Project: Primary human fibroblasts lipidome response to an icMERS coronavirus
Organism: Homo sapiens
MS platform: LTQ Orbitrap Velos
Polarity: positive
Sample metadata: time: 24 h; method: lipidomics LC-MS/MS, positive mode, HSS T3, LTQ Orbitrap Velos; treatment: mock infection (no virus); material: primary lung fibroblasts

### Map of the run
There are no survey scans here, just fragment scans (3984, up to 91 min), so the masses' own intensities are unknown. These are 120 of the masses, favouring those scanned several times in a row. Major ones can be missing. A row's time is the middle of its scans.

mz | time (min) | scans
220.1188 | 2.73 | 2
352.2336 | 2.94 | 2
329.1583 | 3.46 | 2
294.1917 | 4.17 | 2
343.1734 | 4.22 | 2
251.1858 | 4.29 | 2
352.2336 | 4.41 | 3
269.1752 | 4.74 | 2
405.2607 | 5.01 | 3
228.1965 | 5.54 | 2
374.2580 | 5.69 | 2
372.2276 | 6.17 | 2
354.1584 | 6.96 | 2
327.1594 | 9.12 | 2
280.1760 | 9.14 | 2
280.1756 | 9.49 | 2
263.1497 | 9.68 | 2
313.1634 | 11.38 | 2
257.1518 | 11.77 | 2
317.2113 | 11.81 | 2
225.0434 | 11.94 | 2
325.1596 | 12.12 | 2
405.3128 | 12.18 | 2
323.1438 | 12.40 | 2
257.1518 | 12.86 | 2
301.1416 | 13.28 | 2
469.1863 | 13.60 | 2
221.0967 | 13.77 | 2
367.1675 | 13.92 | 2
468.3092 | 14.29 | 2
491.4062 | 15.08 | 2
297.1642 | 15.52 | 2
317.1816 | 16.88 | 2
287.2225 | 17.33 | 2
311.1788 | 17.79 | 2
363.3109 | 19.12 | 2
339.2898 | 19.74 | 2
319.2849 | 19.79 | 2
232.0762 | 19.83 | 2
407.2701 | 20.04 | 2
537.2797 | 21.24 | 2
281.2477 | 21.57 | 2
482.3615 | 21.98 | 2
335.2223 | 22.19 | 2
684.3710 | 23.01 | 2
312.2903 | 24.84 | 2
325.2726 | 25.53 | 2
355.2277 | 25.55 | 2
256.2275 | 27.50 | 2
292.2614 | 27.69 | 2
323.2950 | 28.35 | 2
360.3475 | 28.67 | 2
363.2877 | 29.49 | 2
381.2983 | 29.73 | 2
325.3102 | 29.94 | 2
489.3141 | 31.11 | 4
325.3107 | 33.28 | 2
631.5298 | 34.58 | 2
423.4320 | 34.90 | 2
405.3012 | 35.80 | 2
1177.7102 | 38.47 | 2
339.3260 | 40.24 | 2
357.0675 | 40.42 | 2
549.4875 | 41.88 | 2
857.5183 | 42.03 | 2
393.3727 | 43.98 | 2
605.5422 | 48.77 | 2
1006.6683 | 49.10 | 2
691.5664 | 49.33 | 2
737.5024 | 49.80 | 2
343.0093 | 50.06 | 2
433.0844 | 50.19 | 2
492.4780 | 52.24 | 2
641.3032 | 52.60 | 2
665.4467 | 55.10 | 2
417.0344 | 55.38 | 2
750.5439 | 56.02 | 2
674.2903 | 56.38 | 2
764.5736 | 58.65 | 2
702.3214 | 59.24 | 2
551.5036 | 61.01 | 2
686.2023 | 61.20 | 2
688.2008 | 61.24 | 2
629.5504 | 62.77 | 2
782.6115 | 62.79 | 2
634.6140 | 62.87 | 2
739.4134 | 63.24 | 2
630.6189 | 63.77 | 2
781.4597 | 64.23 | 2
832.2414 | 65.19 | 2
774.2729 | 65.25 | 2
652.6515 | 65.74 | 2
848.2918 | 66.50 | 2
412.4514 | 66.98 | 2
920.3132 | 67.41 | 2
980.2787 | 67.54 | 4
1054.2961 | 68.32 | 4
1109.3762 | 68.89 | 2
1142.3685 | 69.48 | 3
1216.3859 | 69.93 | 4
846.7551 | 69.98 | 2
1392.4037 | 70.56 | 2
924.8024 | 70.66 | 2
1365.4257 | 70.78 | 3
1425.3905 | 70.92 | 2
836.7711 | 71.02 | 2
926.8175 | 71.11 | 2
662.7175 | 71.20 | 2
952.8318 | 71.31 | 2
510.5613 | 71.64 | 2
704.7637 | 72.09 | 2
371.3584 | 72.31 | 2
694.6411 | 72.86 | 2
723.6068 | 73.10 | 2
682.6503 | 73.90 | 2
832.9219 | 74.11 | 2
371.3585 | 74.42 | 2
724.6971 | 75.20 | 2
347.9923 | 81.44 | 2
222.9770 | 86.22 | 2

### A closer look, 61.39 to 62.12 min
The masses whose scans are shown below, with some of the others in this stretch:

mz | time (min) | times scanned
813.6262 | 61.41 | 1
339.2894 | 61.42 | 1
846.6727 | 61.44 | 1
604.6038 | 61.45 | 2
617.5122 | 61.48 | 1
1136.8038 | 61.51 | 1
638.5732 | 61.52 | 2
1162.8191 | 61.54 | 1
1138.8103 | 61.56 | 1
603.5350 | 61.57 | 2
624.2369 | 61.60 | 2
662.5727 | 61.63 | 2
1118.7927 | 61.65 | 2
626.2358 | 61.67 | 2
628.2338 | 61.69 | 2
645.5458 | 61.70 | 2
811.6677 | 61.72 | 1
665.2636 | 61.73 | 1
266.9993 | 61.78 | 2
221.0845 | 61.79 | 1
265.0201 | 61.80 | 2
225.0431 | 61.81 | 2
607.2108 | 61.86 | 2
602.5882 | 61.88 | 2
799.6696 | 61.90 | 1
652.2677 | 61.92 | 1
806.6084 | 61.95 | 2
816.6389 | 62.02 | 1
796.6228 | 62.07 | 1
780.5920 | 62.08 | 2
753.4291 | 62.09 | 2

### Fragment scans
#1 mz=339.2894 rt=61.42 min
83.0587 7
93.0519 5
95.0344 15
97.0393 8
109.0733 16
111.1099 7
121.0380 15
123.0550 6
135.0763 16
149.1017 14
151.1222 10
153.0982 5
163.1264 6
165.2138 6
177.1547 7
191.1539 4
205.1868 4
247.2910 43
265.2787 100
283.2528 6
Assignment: The ion is C21H39O3+. This scan alone may not settle the call. Some main peaks are unassigned, so the spectrum may be mixed.

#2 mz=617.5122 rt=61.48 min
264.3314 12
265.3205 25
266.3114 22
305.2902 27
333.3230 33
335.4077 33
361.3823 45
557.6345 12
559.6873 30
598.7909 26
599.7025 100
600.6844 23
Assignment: The ion is C37H70NaO5+. This scan alone may not settle the call.

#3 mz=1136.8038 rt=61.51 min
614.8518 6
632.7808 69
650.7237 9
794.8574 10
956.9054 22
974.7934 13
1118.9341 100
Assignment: Tentative composition C60H114NO18+. Another ion of the same compound would help confirm this. Some main peaks are unassigned, so the spectrum may be mixed.

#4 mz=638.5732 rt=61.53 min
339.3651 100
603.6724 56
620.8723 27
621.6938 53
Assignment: Tentative composition C39H76NO5+. This scan alone may not settle the call. Some main peaks are unassigned, so the spectrum may be mixed.

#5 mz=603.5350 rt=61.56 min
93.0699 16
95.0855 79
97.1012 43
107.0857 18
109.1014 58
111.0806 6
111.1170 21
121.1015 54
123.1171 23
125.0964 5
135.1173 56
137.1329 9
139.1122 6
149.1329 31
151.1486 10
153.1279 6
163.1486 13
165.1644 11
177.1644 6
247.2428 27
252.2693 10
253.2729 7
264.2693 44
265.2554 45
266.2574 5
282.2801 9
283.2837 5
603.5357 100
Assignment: The ion is C39H71O4+.
Peak formulas, by exact mass: 93.0699: C7H9+; 95.0855: C7H11+; 97.1012: C7H13+; 107.0857: C8H11+; 109.1014: C8H13+; 111.0806: C7H11O+; 111.1170: C8H15+; 121.1015: C9H13+; 123.1171: C9H15+; 125.0964: C8H13O+; 135.1173: C10H15+; 137.1329: C10H17+; 139.1122: C9H15O+; 149.1329: C11H17+; 151.1486: C11H19+; 153.1279: C10H17O+; 163.1486: C12H19+; 165.1644: C12H21+; 177.1644: C13H21+; 247.2428: C18H31+; 603.5357: C39H71O4+ (precursor)

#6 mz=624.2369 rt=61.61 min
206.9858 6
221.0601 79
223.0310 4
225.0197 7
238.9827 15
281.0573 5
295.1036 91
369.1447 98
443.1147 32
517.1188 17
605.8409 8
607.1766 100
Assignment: Likely siloxane background ion. This scan alone may not settle the call.

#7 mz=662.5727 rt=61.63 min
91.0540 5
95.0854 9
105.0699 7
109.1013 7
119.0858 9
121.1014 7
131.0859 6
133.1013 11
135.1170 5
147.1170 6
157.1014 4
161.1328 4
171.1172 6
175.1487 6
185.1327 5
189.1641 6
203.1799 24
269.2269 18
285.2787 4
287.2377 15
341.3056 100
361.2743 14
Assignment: Lipid DG 18:0_20:4 (C41H72O5, [M+NH4]+), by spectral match. Chain lengths come from the fragments; sn-positions and double-bond positions are open.
Peak formulas, by exact mass: 91.0540: C7H7+; 95.0854: C7H11+; 105.0699: C8H9+; 109.1013: C8H13+; 119.0858: C9H11+; 121.1014: C9H13+; 131.0859: C10H11+; 133.1013: C10H13+; 135.1170: C10H15+; 147.1170: C11H15+; 157.1014: C12H13+; 161.1328: C12H17+; 171.1172: C13H15+; 175.1487: C13H19+; 185.1327: C14H17+; 189.1641: C14H21+; 203.1799: C15H23+; 269.2269: C20H29+; 285.2787: C18H37O2+; 287.2377: C20H31O+; 341.3056: C21H41O3+; 361.2743: C23H37O3+

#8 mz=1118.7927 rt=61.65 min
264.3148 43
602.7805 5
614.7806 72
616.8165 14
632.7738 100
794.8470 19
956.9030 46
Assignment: The ion is C60H112NO17+. This scan alone may not settle the call. Some main peaks are unassigned, so the spectrum may be mixed.

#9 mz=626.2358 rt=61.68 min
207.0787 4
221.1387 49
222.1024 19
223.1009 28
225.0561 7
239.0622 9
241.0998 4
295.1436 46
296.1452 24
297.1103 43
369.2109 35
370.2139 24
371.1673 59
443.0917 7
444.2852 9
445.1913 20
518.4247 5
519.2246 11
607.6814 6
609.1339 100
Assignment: Likely siloxane background ion. This scan alone may not settle the call.

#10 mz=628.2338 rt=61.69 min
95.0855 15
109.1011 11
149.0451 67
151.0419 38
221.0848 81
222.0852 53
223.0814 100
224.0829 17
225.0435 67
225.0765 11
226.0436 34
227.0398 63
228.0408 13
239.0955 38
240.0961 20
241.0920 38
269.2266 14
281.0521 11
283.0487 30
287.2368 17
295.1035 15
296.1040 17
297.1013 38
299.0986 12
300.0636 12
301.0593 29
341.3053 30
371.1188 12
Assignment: By mass alone: 109.1011 C8H13+, 95.0855 C7H11+. Formula: undetermined. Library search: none.

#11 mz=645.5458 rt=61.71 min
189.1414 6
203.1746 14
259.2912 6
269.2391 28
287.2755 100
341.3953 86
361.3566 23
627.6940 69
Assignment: Comes out with scan 7, and the two masses fit one molecule, C41H72O5, as [M+NH4]+ there and [M+H]+ here. So this ion is probably C41H73O5+.

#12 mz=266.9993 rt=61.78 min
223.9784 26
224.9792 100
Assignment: Likely inorganic or metal-containing ion.

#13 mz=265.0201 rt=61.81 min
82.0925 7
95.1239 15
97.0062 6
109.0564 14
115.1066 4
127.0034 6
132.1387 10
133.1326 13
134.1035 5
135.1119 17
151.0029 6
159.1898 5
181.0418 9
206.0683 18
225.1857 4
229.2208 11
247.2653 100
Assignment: By mass alone: 127.0034 C5H3O4+. Formula: undetermined. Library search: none.

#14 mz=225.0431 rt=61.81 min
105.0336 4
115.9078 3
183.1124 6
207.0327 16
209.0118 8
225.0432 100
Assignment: Likely siloxane background ion. This scan alone may not settle the call.

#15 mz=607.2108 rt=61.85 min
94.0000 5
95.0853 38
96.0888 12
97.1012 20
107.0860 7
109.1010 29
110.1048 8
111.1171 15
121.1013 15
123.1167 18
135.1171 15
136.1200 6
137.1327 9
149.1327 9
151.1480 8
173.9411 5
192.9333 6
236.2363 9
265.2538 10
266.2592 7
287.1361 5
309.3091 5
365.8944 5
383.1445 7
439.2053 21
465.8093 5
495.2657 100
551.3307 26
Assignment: By mass alone: 151.1480 C11H19+, 149.1327 C11H17+, 137.1327 C10H17+, 135.1171 C10H15+, 123.1167 C9H15+, 121.1013 C9H13+, 111.1171 C8H15+, 109.1010 C8H13+, 107.0860 C8H11+, 97.1012 C7H13+, 95.0853 C7H11+. Formula: undetermined. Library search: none.

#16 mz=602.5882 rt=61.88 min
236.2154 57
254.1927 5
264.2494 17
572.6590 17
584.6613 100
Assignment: The ion is C40H76NO2+. This scan alone may not settle the call. Some main peaks are unassigned, so the spectrum may be mixed.

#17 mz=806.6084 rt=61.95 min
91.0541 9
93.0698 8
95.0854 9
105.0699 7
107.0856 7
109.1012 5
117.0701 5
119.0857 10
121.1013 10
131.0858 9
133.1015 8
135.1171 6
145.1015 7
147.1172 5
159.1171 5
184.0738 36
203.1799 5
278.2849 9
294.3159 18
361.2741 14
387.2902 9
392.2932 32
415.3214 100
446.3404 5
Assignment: The ion is C47H85NO7P+.
Peak formulas, by exact mass: 91.0541: C7H7+; 93.0698: C7H9+; 95.0854: C7H11+; 105.0699: C8H9+; 107.0856: C8H11+; 109.1012: C8H13+; 117.0701: C9H9+; 119.0857: C9H11+; 121.1013: C9H13+; 131.0858: C10H11+; 133.1015: C10H13+; 135.1171: C10H15+; 145.1015: C11H13+; 147.1172: C11H15+; 159.1171: C12H15+; 184.0738: C5H15NO4P+; 203.1799: C15H23+; 278.2849: C19H36N+; 294.3159: C20H40N+; 361.2741: C23H37O3+; 387.2902: C25H39O3+; 392.2932: C20H43NO4P+; 415.3214: C27H43O3+; 446.3404: C24H49NO4P+

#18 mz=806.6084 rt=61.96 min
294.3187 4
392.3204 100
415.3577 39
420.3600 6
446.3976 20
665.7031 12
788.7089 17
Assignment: The ion is C47H85NO7P+. This scan alone may not settle the call.
Peak formulas, by exact mass: 415.3577: C28H47O2+; 420.3600: C23H51NO3P+

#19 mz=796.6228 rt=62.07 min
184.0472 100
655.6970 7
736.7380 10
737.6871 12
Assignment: Tentative composition C46H87NO7P+. Some main peaks are unassigned, so the spectrum may be mixed.

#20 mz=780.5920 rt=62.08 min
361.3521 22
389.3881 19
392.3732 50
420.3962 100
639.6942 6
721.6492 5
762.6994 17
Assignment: The ion is C45H83NO7P+. This scan alone may not settle the call.

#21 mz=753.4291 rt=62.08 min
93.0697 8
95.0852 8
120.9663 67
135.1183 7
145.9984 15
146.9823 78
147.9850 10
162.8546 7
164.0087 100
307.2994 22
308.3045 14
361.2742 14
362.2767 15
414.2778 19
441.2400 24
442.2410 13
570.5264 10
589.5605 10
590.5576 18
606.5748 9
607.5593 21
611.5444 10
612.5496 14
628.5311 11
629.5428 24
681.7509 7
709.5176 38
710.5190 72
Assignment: By mass alone: 95.0852 C7H11+, 93.0697 C7H9+. Formula: undetermined. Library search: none.

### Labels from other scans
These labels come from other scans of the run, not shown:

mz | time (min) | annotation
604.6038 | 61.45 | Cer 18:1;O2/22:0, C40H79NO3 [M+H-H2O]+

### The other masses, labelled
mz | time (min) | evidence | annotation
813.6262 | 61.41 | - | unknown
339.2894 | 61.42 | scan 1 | probably C21H39O3+ (the spectrum may be mixed)
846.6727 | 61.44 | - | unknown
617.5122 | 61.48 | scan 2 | probably C37H70NaO5+
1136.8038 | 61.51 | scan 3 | tentatively C60H114NO18+ (the spectrum may be mixed)
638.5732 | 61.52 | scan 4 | tentatively C39H76NO5+ (the spectrum may be mixed)
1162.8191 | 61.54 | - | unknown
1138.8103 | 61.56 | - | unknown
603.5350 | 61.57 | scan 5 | C39H71O4+
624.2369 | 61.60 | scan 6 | probably a siloxane background ion
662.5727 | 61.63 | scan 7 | putatively DG 18:0_20:4, C41H72O5 [M+NH4]+
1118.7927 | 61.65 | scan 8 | probably C60H112NO17+ (the spectrum may be mixed)
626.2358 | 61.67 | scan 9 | probably a siloxane background ion
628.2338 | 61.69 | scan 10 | unknown
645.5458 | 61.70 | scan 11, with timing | probably [M+H]+ of the molecule that gives 662.5727 (putatively DG 18:0_20:4)
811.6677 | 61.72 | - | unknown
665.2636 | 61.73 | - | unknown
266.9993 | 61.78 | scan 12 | probably an inorganic or metal-containing ion
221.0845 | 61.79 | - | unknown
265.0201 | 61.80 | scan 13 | unknown
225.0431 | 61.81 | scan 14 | probably a siloxane background ion
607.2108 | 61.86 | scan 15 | unknown
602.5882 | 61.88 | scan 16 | probably C40H76NO2+ (the spectrum may be mixed)
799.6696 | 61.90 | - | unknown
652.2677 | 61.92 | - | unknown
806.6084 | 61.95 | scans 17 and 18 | C47H85NO7P+
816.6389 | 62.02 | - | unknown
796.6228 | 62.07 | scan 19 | tentatively C46H87NO7P+ (the spectrum may be mixed)
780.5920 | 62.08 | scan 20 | probably C45H83NO7P+
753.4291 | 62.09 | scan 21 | unknown

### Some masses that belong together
- At 61.63 min, 2 masses probably come from one molecule, putatively DG 18:0_20:4 (C41H72O5): 662.5727 [M+NH4]+ and 645.5458 [M+H]+.